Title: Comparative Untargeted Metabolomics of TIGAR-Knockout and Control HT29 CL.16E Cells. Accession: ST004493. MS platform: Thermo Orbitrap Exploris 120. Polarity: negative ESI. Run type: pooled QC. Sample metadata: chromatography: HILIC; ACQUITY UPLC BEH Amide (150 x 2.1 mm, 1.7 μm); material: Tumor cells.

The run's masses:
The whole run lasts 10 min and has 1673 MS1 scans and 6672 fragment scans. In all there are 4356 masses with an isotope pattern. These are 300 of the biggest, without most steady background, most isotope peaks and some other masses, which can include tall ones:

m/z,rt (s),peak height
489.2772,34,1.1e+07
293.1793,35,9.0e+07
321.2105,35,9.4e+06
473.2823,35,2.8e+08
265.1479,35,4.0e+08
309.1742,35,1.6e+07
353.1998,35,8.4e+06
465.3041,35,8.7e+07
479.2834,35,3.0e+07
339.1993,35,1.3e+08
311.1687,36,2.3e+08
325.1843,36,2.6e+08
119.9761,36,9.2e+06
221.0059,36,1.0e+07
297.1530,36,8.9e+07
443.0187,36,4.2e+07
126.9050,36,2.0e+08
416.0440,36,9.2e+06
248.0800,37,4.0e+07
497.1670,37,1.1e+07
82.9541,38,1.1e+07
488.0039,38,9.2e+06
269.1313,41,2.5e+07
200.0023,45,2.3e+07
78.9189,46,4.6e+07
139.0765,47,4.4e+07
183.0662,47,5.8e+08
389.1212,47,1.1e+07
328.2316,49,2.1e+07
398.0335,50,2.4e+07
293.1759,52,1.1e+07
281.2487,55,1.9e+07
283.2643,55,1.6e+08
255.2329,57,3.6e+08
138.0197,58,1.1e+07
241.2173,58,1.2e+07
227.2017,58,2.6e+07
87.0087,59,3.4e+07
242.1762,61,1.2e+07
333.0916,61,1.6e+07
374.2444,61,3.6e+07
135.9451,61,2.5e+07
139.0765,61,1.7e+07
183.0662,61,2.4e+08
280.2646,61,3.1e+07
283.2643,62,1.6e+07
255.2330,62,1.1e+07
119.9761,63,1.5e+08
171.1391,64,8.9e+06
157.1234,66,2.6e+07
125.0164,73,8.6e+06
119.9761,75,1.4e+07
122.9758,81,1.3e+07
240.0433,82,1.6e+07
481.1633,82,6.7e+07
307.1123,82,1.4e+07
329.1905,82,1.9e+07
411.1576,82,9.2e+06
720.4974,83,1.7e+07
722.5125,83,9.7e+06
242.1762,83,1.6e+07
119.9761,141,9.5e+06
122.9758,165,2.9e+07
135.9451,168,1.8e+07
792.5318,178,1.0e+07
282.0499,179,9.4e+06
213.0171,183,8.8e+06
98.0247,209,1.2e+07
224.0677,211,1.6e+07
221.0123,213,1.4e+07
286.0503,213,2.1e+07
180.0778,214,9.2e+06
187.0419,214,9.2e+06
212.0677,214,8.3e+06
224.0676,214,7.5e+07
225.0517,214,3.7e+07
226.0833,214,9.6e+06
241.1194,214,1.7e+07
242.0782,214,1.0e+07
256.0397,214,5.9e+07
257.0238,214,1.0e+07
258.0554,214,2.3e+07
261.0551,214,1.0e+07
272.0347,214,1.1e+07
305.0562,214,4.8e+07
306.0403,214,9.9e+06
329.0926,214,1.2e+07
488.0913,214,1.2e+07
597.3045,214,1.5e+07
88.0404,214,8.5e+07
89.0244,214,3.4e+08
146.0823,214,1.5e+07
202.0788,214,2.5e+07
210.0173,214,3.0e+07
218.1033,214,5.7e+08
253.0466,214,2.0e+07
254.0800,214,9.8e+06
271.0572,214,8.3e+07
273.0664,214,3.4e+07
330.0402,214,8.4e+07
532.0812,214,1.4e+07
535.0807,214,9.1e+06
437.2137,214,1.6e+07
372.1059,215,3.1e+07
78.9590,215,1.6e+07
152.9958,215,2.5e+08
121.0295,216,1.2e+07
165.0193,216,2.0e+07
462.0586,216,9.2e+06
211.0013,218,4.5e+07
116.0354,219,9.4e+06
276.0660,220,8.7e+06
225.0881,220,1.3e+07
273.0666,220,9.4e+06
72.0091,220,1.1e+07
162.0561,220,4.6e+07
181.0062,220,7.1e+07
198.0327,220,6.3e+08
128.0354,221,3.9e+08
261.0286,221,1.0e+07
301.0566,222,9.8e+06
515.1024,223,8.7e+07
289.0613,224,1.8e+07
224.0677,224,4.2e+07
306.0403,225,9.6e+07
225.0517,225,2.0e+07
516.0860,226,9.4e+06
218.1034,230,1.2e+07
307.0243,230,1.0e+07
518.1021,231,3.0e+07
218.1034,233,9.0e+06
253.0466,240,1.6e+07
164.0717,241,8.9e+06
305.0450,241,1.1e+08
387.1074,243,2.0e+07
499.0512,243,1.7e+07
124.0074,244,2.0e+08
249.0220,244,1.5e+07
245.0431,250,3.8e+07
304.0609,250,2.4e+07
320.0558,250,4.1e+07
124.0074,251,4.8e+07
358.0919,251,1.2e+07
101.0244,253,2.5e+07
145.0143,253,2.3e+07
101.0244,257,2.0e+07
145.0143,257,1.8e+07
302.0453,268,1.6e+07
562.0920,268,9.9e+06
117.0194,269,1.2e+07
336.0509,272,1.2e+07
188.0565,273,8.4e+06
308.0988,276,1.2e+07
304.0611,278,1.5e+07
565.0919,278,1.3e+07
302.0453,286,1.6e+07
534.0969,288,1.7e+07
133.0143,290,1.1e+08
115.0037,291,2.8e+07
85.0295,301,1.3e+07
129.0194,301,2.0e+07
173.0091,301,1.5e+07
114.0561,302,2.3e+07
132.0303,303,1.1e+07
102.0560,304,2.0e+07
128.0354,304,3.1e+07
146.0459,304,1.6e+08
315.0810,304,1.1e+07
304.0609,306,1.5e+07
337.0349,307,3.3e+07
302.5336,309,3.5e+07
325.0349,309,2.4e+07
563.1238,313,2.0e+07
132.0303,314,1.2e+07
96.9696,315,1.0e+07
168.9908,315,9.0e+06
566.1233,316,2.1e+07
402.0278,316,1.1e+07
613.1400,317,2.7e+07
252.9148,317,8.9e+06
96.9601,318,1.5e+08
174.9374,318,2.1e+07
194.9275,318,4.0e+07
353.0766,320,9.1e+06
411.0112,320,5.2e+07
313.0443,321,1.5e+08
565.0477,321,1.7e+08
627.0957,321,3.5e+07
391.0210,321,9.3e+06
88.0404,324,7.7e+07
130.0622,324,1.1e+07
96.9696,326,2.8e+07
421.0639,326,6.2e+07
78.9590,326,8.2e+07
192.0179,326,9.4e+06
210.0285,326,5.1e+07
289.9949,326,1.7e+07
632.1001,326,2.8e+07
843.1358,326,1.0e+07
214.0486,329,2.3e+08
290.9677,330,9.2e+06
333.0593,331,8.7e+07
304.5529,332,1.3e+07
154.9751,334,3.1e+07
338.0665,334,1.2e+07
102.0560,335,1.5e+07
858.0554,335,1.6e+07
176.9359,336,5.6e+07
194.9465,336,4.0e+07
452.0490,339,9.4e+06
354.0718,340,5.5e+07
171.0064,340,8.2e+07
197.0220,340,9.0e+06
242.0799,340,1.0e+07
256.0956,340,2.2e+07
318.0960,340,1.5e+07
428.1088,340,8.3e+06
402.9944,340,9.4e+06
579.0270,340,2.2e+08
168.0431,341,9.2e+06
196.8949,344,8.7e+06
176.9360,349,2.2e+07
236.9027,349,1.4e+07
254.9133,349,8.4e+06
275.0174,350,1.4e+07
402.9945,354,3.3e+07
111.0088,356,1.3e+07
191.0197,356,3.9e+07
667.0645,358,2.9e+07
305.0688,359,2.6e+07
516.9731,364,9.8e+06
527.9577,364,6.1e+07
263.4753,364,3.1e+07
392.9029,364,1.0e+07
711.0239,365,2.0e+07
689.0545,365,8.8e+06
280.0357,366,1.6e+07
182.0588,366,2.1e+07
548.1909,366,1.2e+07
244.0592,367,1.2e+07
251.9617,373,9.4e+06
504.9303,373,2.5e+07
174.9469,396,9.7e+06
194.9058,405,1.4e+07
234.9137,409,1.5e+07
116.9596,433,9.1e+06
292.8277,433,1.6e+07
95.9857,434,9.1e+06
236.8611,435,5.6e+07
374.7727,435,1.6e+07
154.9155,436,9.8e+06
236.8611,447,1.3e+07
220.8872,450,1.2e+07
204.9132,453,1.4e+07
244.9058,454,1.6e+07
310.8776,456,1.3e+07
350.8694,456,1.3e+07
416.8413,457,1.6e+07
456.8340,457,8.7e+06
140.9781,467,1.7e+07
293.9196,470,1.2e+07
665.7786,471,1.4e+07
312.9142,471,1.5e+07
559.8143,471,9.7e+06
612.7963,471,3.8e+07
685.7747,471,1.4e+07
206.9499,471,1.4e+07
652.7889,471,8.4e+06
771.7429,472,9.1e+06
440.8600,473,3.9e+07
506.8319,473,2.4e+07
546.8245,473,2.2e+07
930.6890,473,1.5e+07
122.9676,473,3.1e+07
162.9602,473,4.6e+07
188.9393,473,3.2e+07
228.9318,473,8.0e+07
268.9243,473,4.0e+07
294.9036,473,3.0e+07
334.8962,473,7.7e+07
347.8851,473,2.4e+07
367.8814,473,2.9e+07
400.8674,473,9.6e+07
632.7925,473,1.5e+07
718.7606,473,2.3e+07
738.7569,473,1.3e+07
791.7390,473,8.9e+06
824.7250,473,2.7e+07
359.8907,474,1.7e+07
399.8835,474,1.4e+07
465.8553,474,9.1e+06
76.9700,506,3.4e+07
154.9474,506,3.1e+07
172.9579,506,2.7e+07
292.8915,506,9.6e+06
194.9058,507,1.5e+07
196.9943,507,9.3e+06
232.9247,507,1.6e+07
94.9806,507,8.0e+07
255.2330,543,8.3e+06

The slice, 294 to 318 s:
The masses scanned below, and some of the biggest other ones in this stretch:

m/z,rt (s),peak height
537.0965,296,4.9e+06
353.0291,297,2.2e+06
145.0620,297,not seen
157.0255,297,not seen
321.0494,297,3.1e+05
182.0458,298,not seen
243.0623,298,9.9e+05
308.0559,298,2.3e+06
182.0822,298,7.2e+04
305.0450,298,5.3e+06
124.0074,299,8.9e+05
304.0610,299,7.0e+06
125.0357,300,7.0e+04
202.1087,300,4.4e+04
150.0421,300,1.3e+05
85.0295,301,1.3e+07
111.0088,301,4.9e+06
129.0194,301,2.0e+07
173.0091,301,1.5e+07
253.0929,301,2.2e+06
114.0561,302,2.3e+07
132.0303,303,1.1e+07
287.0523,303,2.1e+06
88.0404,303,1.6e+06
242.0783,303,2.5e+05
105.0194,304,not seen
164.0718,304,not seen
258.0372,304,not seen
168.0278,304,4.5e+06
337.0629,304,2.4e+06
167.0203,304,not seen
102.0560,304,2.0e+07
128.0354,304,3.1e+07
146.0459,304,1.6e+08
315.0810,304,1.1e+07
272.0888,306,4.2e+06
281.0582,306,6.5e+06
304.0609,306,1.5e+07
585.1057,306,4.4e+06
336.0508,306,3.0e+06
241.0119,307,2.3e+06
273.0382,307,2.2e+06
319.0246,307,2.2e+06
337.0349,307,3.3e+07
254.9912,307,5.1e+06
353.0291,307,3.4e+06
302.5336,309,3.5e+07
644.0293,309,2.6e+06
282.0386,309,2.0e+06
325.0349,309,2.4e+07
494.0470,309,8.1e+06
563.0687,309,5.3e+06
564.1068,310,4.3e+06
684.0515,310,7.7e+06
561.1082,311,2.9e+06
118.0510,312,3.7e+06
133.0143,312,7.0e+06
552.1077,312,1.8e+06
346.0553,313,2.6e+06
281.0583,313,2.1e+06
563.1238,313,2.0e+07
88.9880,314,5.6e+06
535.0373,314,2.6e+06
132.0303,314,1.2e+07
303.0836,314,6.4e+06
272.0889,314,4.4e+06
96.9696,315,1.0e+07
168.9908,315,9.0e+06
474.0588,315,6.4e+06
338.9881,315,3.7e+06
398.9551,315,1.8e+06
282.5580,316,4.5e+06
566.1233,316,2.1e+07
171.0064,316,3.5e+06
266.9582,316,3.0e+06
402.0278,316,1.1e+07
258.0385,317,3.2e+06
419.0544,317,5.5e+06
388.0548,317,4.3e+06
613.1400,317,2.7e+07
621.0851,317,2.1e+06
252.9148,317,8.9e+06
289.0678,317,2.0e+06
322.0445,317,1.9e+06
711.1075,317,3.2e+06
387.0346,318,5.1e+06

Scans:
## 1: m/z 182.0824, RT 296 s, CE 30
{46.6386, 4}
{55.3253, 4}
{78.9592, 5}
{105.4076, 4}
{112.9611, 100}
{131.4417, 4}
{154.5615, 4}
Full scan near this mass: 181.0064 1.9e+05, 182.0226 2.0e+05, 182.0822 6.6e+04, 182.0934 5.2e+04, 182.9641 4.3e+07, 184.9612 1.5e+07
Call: Ion formula C9H12NO3-; adduct and structure open. This ion alone may not settle the call. Some main peaks are unassigned, so the spectrum may be mixed. The spectrum may be mixed.

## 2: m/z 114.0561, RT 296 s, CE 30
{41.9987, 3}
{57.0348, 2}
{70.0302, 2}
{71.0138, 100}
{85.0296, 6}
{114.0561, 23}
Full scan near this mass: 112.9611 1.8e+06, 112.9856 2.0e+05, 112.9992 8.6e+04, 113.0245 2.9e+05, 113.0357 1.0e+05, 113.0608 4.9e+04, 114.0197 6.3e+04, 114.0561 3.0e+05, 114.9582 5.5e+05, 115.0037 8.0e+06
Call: Ion formula C5H8NO2-; adduct and structure open. Possibly formed in the source. Estimated probability 1.00.
Annotated peaks: m/z 71.0138 C3H3O2- (C2H5N lost); m/z 85.0296 C4H5O2- (CH3N lost); m/z 114.0561 C5H8NO2- (precursor)

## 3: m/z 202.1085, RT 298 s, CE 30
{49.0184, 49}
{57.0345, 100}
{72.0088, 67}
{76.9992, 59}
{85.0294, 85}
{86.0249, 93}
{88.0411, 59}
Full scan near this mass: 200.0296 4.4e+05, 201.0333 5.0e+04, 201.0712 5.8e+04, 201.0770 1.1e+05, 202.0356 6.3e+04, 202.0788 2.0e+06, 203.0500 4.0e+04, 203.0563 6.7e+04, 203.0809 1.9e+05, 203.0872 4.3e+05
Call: Ion formula C9H16NO4-; adduct and structure open. Estimated probability 0.97.
Annotated peaks: m/z 57.0345 C3H5O-; m/z 72.0088 C2H2NO2-; m/z 85.0294 C4H5O2-; m/z 86.0249 C3H4NO2-; m/z 88.0411 C3H6NO2-

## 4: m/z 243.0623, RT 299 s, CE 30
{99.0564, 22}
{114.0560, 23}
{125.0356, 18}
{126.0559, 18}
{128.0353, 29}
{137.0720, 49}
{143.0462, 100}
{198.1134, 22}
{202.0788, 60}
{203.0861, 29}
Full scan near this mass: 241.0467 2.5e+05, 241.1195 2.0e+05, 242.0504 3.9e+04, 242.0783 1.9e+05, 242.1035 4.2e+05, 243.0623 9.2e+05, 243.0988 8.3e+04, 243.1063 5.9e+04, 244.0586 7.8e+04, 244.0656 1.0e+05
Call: Ion formula C9H11N2O6-; adduct and structure open. Estimated probability 1.00. Likely class: Carboxylic acids and derivatives.
Annotated peaks: m/z 99.0564 C4H7N2O-; m/z 114.0560 C5H8NO2-; m/z 125.0356 C5H5N2O2-; m/z 126.0559 C6H8NO2-; m/z 128.0353 C5H6NO3-; m/z 137.0720 C7H9N2O-; m/z 143.0462 C5H7N2O3-

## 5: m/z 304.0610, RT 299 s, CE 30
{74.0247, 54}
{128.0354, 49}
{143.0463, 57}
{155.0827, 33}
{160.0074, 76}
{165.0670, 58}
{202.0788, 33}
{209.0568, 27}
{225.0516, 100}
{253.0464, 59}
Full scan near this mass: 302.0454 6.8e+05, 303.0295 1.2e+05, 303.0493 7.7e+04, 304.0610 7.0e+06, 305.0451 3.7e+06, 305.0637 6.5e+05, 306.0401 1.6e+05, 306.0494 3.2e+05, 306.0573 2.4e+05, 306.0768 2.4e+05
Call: Best ion formula, uncertain: C10H14N3O6S-. This scan alone may not settle the call. Estimated probability 0.77.
Annotated peaks: m/z 74.0247 C2H4NO2-; m/z 128.0354 C5H6NO3-; m/z 143.0463 C5H7N2O3-; m/z 155.0827 C7H11N2O2-; m/z 160.0074 C5H6NO3S-; m/z 165.0670 C8H9N2O2-; m/z 209.0568 C9H9N2O4- (CH5NO2S lost); m/z 225.0516 C9H9N2O5- (CH5NOS lost); m/z 253.0464 C10H9N2O6-

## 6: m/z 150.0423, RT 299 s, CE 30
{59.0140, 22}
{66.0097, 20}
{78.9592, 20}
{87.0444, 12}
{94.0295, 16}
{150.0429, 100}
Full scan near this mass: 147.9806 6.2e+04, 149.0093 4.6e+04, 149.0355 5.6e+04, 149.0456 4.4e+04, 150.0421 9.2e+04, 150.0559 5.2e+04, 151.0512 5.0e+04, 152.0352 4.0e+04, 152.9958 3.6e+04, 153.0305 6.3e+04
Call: Best ion formula, uncertain: C5H4N5O-.

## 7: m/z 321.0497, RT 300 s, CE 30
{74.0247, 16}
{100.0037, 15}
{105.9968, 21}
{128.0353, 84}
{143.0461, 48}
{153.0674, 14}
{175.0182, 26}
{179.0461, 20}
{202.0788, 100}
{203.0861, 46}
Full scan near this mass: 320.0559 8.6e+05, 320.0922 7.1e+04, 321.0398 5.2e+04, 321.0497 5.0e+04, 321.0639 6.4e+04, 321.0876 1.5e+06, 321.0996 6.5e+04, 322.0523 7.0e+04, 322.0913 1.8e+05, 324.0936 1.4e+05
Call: By mass alone: 153.0674 C7H9N2O2-, 143.0461 C5H7N2O3-, 128.0353 C5H6NO3-, 100.0037 C3H2NO3-, 74.0247 C2H4NO2-. Often a marker: 74.0247 (glycinate); isomers are possible. The spectrum may be mixed.

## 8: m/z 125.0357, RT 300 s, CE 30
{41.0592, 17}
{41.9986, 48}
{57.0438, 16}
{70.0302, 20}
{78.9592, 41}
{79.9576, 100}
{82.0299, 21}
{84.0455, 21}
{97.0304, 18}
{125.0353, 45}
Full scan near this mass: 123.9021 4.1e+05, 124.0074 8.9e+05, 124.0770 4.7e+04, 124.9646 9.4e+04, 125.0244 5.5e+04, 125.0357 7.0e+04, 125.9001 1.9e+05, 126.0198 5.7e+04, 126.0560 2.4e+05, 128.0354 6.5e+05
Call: Ion C5H5N2O2-, likely [M-H]- of C5H6N2O2; structure open. The spectrum may be mixed.

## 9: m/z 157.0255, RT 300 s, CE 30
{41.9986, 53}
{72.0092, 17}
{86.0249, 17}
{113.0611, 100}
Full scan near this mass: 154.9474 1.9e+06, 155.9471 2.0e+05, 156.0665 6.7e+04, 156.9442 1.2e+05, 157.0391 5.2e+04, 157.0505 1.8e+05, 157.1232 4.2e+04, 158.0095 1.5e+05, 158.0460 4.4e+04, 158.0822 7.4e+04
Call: Best ion formula, uncertain: C5H5N2O4-.

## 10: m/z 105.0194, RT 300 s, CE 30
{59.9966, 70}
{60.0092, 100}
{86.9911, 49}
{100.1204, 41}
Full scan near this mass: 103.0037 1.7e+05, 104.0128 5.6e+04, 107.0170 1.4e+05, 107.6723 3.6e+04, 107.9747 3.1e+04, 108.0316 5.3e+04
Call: Best ion formula, uncertain: C3H5O4-. This ion alone may not settle the call. Some main peaks are unassigned, so the spectrum may be mixed.

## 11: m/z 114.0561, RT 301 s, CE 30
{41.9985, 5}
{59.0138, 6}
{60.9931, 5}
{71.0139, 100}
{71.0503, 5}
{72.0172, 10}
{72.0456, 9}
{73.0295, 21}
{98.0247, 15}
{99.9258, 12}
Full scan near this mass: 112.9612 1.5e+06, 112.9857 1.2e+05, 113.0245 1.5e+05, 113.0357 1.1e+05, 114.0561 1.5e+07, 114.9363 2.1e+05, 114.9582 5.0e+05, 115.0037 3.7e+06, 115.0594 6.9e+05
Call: Ion formula C5H8NO2-; adduct and structure open. Possibly formed in the source. Estimated probability 0.98.
Annotated peaks: m/z 41.9985 CNO- (C4H8O lost); m/z 59.0138 C2H3O2- (C3H5N lost); m/z 71.0139 C3H3O2- (C2H5N lost); m/z 71.0503 C4H7O- (HNCO lost); m/z 72.0456 C3H6NO- (C2H2O lost); m/z 73.0295 C3H5O2- (C2H3N lost); m/z 98.0247 C4H4NO2- (CH4 lost)

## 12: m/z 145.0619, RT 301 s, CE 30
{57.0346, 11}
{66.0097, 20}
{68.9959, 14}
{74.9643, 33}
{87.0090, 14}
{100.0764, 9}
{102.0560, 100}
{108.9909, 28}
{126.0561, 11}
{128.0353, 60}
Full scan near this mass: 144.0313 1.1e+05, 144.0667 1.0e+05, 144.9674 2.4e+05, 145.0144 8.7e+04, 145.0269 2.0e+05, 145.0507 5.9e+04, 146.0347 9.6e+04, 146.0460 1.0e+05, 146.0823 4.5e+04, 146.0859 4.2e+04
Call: Ion C5H9N2O3-, likely [M-H]- of C5H10N2O3; structure open. Estimated probability 0.97.
Annotated peaks: m/z 57.0346 C3H5O- (C2H4N2O2 lost); m/z 87.0090 C3H3O3- (C2H6N2 lost); m/z 102.0560 C4H8NO2- (HNCO lost); m/z 128.0353 C5H6NO3- (NH3 lost)
Ranked candidates for C5H10N2O3 [M-H]-: Glutamine, NC(=O)CCC(N)C(=O)O 0.24; 4-Ureido-butyric acid, NC(=O)NCCCC(=O)O 0.08; not listed 0.68

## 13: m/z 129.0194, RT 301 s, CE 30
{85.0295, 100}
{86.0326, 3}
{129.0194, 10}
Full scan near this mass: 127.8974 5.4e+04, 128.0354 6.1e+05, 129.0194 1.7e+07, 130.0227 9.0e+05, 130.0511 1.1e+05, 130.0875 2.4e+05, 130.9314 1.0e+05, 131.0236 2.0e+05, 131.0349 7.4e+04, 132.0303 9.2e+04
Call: Ion C5H5O4-, likely [M-H]- of C5H6O4; structure open. Estimated probability 0.99.
Annotated peaks: m/z 85.0295 C4H5O2- (CO2 lost); m/z 129.0194 C5H5O4- (precursor)
Ranked candidates for C5H6O4 [M-H]-: Itaconic acid, C=C(CC(=O)O)C(=O)O 0.23; O=C1CCC(C(=O)O)O1 0.07; 3-hydroxy-4-oxopent-2-enoic acid, CC(=O)C(O)=CC(=O)O 0.07; not listed 0.63

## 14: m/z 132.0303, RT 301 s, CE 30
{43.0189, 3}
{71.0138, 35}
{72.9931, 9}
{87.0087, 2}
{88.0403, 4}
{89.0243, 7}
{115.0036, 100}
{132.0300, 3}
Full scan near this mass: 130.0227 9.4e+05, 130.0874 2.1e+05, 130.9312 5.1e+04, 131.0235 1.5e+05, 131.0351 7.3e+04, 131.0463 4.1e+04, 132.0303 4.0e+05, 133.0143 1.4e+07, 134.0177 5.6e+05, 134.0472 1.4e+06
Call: Ion formula C4H6NO4-; adduct and structure open. Estimated probability 1.00. Likely class: Carboxylic acids and derivatives.
Annotated peaks: m/z 71.0138 C3H3O2- (CH3NO2 lost); m/z 72.9931 C2HO3- (C2H5NO lost); m/z 89.0243 C3H5O3- (HNCO lost); m/z 115.0036 C4H3O4- (NH3 lost); m/z 132.0300 C4H6NO4- (precursor)

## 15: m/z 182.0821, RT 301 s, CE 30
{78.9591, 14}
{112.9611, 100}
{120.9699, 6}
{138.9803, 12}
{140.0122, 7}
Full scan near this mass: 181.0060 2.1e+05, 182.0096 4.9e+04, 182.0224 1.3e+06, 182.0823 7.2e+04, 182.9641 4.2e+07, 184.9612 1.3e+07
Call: Best ion formula, uncertain: C9H12NO3-. This ion alone may not settle the call. Some main peaks are unassigned, so the spectrum may be mixed. The spectrum may be mixed.

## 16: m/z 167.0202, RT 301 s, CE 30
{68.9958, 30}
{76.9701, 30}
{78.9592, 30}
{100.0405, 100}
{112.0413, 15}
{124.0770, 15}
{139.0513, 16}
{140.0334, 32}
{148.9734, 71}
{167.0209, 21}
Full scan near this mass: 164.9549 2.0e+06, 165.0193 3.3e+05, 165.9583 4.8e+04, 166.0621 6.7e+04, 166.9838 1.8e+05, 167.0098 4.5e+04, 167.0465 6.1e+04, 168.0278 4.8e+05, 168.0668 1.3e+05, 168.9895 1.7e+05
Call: Reads as inorganic or metal-containing ion. This scan alone may not settle the call. Estimated probability 0.78.

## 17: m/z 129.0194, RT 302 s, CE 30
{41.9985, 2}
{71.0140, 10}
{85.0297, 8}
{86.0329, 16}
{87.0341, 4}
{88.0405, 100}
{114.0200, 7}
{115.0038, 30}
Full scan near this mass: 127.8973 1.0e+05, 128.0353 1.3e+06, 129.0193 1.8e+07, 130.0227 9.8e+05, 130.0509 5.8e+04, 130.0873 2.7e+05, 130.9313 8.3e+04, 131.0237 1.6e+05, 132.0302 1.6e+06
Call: Ion formula C5H5O4-; adduct and structure open. This scan alone may not settle the call. Some main peaks are unassigned, so the spectrum may be mixed.

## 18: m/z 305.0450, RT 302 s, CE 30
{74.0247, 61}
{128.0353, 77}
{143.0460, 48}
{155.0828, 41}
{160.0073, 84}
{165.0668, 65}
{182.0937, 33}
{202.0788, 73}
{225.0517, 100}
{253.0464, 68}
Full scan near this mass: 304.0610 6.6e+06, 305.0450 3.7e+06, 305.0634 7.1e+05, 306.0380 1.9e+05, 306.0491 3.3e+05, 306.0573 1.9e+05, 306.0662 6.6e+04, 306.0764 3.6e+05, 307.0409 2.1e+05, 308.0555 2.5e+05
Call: Best ion formula, uncertain: C10H13N2O7S-. Estimated probability 0.68.
Annotated peaks: m/z 74.0247 C2H4NO2-; m/z 128.0353 C5H6NO3-; m/z 143.0460 C5H7N2O3-; m/z 155.0828 C7H11N2O2-; m/z 160.0073 C5H6NO3S-; m/z 165.0668 C8H9N2O2-; m/z 225.0517 C9H9N2O5- (CH4O2S lost); m/z 253.0464 C10H9N2O6-

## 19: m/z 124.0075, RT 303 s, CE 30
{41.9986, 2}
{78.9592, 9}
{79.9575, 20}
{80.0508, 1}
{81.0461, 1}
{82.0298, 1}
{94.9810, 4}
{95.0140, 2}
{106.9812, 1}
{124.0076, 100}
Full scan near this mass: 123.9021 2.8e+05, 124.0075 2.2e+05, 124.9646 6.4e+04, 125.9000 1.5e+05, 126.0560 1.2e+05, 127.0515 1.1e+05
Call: Tentatively Taurine, NCCS(=O)(=O)O (C2H7NO3S, [M-H]-). Estimated probability 0.62. The spectrum may be mixed.
Annotated peaks: m/z 41.9986 CNO-; m/z 94.9810 CH3O3S- (CH3N lost); m/z 106.9812 C2H3O3S- (NH3 lost); m/z 124.0076 C2H6NO3S- (precursor)
Ranked candidates for C2H7NO3S [M-H]-: Taurine, NCCS(=O)(=O)O 0.62; not listed 0.38

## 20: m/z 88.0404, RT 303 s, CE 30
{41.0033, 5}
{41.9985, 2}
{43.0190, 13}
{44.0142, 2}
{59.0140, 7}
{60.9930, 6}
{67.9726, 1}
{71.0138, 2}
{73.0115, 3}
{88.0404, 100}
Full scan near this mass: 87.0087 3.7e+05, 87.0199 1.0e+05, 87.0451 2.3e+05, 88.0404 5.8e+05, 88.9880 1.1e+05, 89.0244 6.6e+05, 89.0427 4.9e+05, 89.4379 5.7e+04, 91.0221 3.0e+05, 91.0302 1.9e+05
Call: Neutral losses: NH3 to 71.0138, CH3NO to 43.0190, C2H6O to 41.9985. By mass alone: 71.0138 C3H3O2-, 59.0140 C2H3O2-, 43.0190 C2H3O-, 41.0033 C2HO-.

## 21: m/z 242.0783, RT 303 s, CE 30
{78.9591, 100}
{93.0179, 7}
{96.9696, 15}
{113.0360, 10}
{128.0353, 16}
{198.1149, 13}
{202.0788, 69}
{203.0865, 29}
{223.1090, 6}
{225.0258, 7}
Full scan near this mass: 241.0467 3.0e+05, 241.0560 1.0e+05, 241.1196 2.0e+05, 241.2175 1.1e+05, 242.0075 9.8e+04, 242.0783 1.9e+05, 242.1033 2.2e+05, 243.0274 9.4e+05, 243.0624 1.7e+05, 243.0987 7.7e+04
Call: Best ion formula, uncertain: C9H12N3O5-. This scan alone may not settle the call. Some main peaks are unassigned, so the spectrum may be mixed. The spectrum may be mixed.

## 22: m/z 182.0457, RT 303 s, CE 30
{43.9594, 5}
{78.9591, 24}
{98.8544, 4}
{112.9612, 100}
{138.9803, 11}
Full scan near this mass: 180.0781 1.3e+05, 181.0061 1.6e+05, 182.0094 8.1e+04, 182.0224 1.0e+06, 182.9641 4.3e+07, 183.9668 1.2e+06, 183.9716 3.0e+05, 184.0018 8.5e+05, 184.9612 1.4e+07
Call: Best ion formula, uncertain: C8H8NO4-. This ion alone may not settle the call. Some main peaks are unassigned, so the spectrum may be mixed.

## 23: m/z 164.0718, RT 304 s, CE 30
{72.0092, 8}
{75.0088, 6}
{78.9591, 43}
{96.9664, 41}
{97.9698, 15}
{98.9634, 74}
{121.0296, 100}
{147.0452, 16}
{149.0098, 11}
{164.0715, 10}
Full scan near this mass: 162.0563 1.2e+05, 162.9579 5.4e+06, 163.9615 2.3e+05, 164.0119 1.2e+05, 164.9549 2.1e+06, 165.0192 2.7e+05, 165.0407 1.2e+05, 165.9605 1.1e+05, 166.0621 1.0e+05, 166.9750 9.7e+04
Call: [M-H]- of C9H11NO2; a weak lead is Phenylalanine, NC(Cc1ccccc1)C(=O)O or something close to it.

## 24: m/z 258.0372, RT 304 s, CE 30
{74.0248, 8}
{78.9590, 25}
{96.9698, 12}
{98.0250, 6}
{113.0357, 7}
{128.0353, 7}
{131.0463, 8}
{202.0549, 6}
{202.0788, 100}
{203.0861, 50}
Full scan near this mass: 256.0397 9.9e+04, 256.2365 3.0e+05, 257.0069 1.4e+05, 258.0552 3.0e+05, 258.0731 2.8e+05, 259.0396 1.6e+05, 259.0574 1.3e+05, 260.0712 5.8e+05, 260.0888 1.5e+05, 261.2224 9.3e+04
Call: By mass alone: 128.0353 C5H6NO3-, 113.0357 C4H5N2O2-, 98.0250 C4H4NO2-, 74.0248 C2H4NO2-.

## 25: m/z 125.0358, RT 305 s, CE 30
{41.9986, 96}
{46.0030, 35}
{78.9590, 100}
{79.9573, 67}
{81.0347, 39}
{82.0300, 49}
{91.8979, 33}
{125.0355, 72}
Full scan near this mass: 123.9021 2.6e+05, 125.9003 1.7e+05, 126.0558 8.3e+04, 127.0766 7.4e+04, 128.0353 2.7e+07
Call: Ion C5H5N2O2-, likely [M-H]- of C5H6N2O2; structure open.

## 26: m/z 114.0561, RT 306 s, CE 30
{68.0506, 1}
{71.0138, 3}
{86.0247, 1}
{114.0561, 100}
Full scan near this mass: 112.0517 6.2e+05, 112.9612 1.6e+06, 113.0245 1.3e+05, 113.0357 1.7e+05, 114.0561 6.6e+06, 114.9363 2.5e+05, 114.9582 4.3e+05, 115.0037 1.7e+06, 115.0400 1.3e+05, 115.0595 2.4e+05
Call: Ion formula C5H8NO2-; adduct and structure open. Estimated probability 0.99.
Annotated peaks: m/z 68.0506 C4H6N- (CH2O2 lost); m/z 71.0138 C3H3O2- (C2H5N lost); m/z 86.0247 C3H4NO2- (C2H4 lost); m/z 114.0561 C5H8NO2- (precursor)

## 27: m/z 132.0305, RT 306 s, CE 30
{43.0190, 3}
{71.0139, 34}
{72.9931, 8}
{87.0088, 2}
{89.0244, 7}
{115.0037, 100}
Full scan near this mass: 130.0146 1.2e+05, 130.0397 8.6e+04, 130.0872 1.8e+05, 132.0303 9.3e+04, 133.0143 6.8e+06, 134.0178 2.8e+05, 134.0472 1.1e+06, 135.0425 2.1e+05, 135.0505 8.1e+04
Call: Ion formula C4H6NO4-; adduct and structure open. Estimated probability 1.00. Likely class: Carboxylic acids and derivatives.
Annotated peaks: m/z 71.0139 C3H3O2- (CH3NO2 lost); m/z 72.9931 C2HO3- (C2H5NO lost); m/z 89.0244 C3H5O3- (HNCO lost); m/z 115.0037 C4H3O4- (NH3 lost)

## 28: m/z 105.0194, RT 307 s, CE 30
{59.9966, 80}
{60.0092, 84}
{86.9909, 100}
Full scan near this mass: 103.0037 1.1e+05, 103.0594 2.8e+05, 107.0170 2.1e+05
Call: Best ion formula, uncertain: C3H5O4-. This ion alone may not settle the call. Some main peaks are unassigned, so the spectrum may be mixed.

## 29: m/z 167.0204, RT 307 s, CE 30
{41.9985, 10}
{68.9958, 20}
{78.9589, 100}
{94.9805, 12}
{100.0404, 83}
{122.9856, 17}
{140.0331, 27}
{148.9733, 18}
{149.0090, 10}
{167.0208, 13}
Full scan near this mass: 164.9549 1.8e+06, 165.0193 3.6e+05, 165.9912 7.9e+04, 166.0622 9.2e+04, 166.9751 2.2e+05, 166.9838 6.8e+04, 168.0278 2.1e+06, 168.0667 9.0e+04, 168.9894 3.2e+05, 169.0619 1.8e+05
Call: Reads as inorganic or metal-containing ion. This scan alone may not settle the call. Estimated probability 0.78.

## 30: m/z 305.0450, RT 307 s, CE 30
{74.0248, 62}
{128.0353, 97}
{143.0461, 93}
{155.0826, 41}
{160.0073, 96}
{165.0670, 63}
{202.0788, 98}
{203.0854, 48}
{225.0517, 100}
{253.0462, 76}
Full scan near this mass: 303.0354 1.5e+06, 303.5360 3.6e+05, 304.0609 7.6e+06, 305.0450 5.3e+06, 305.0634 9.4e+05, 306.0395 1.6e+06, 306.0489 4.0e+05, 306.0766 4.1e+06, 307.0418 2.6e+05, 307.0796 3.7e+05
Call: Best ion formula, uncertain: C10H13N2O7S-. Estimated probability 0.68.
Annotated peaks: m/z 74.0248 C2H4NO2-; m/z 128.0353 C5H6NO3-; m/z 143.0461 C5H7N2O3-; m/z 155.0826 C7H11N2O2-; m/z 160.0073 C5H6NO3S-; m/z 165.0670 C8H9N2O2-; m/z 225.0517 C9H9N2O5- (CH4O2S lost); m/z 253.0462 C10H9N2O6-

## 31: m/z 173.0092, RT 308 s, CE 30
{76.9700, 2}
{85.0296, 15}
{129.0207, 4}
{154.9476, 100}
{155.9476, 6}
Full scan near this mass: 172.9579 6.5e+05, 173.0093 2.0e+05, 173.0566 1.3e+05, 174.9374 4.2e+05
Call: Ion formula C6H5O6-; adduct and structure open. This scan alone may not settle the call. Some main peaks are unassigned, so the spectrum may be mixed. The spectrum may be mixed.

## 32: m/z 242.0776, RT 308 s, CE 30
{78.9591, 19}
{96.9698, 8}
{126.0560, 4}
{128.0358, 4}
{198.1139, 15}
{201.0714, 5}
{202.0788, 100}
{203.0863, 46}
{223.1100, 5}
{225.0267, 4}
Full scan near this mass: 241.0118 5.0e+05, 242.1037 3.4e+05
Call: Best ion formula, uncertain: C9H12N3O5-. This scan alone may not settle the call. Some main peaks are unassigned, so the spectrum may be mixed.

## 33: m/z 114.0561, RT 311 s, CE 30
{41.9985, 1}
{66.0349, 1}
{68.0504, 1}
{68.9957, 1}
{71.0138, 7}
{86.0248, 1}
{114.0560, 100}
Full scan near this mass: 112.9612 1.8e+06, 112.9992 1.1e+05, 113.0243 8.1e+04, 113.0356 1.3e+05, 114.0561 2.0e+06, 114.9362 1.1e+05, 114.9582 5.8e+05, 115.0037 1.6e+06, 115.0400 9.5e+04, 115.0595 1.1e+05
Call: Ion formula C5H8NO2-; adduct and structure open. Estimated probability 1.00.
Annotated peaks: m/z 41.9985 CNO- (C4H8O lost); m/z 66.0349 C4H4N- (CH4O2 lost); m/z 68.0504 C4H6N- (CH2O2 lost); m/z 71.0138 C3H3O2- (C2H5N lost); m/z 86.0248 C3H4NO2- (C2H4 lost); m/z 114.0560 C5H8NO2- (precursor)

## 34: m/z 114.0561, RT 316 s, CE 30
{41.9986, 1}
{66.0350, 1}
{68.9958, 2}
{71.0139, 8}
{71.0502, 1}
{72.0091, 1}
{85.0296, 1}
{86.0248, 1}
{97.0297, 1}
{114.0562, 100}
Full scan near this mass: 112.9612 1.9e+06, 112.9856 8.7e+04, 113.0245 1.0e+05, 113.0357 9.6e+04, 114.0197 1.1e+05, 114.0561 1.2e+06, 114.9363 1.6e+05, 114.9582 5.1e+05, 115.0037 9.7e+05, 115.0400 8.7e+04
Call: Ion formula C5H8NO2-; adduct and structure open. Estimated probability 1.00.
Annotated peaks: m/z 41.9986 CNO- (C4H8O lost); m/z 66.0350 C4H4N- (CH4O2 lost); m/z 71.0139 C3H3O2- (C2H5N lost); m/z 71.0502 C4H7O- (HNCO lost); m/z 72.0091 C2H2NO2- (C3H6 lost); m/z 85.0296 C4H5O2- (CH3N lost); m/z 86.0248 C3H4NO2- (C2H4 lost); m/z 97.0297 C5H5O2- (NH3 lost); m/z 114.0562 C5H8NO2- (precursor)

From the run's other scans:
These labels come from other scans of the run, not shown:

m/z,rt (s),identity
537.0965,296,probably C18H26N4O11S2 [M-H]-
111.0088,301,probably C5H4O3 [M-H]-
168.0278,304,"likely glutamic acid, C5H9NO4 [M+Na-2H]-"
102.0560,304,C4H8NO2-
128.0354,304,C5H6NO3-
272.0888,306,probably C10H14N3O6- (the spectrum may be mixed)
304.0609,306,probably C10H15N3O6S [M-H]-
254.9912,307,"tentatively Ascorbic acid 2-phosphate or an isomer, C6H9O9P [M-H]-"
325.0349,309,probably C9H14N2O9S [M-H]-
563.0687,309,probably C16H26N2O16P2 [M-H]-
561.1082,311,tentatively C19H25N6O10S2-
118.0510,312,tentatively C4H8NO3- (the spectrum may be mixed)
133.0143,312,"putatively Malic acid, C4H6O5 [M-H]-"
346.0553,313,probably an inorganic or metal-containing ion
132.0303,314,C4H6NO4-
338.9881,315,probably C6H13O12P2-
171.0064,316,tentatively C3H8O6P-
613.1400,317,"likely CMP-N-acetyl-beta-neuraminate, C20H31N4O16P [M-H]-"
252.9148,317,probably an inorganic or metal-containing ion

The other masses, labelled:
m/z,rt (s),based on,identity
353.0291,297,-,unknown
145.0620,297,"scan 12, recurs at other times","probably C5H10N2O3 [M-H]- (not in the survey scan, so doubtful) (perhaps background, or a peak's tail)"
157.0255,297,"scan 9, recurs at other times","tentatively C5H5N2O4- (not in the survey scan, so doubtful) (perhaps background, or a peak's tail)"
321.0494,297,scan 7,unknown
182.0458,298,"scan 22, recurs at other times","tentatively C8H8NO4- (the spectrum may be mixed) (not in the survey scan, so doubtful) (perhaps background, or a peak's tail)"
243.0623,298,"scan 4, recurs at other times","C9H11N2O6- (perhaps background, or a peak's tail)"
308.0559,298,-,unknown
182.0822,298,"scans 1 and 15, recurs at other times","probably C9H12NO3- (the spectrum may be mixed) (perhaps background, or a peak's tail)"
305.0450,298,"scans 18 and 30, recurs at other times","tentatively C10H13N2O7S- (perhaps background, or a peak's tail)"
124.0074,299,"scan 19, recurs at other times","tentatively Taurine, C2H7NO3S [M-H]- (the spectrum may be mixed) (perhaps background, or a peak's tail)"
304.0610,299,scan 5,tentatively C10H14N3O6S-
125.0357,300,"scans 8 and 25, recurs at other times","probably C5H6N2O2 [M-H]- (the spectrum may be mixed) (perhaps background, or a peak's tail)"
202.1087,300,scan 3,C9H16NO4-
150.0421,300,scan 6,tentatively C5H4N5O-
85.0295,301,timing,probably an in-source fragment of the molecule that gives 129.0194 (C5H6O4)
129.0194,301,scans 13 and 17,probably C5H6O4 [M-H]-
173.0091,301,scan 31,probably C6H5O6- (the spectrum may be mixed)
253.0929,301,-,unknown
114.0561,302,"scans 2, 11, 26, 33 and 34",C5H8NO2-
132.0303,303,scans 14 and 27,C4H6NO4-
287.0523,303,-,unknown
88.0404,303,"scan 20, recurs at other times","unknown (perhaps background, or a peak's tail)"
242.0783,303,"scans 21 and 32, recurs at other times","tentatively C9H12N3O5- (the spectrum may be mixed) (perhaps background, or a peak's tail)"
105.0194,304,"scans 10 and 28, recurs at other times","tentatively C3H5O4- (the spectrum may be mixed) (not in the survey scan, so doubtful) (perhaps background, or a peak's tail)"
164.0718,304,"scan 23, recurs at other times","tentatively Phenylalanine or an isomer, C9H11NO2 [M-H]- (not in the survey scan, so doubtful) (perhaps background, or a peak's tail)"
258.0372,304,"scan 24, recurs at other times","unknown (perhaps background, or a peak's tail)"
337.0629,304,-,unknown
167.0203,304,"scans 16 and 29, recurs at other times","probably an inorganic or metal-containing ion (not in the survey scan, so doubtful) (perhaps background, or a peak's tail)"
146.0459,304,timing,probably [M-H]- of the molecule that gives 168.0278 (likely glutamic acid)
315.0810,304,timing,probably [2M+Na-2H]- of the molecule that gives 168.0278 (likely glutamic acid)
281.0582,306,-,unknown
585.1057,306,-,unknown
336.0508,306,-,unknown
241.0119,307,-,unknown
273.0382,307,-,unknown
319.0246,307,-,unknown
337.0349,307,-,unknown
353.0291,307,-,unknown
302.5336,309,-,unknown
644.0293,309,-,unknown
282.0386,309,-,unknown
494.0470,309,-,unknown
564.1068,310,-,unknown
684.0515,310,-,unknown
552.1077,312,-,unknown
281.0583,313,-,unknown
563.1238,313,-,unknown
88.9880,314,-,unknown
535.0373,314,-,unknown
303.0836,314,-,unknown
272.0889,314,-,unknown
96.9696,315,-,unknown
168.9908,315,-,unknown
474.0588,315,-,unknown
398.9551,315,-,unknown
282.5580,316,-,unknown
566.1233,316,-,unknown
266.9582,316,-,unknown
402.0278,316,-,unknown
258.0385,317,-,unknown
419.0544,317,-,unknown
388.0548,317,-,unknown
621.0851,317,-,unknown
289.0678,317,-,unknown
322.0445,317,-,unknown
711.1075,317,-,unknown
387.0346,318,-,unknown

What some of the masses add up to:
- At 301 s, 2 masses probably come from one molecule, C5H6O4: 129.0194 [M-H]- and 85.0295 fragment.
- At 304 s, 3 masses probably come from one molecule, likely glutamic acid (C5H9NO4): 168.0278 [M+Na-2H]-, 146.0459 [M-H]- and 315.0810 [2M+Na-2H]-.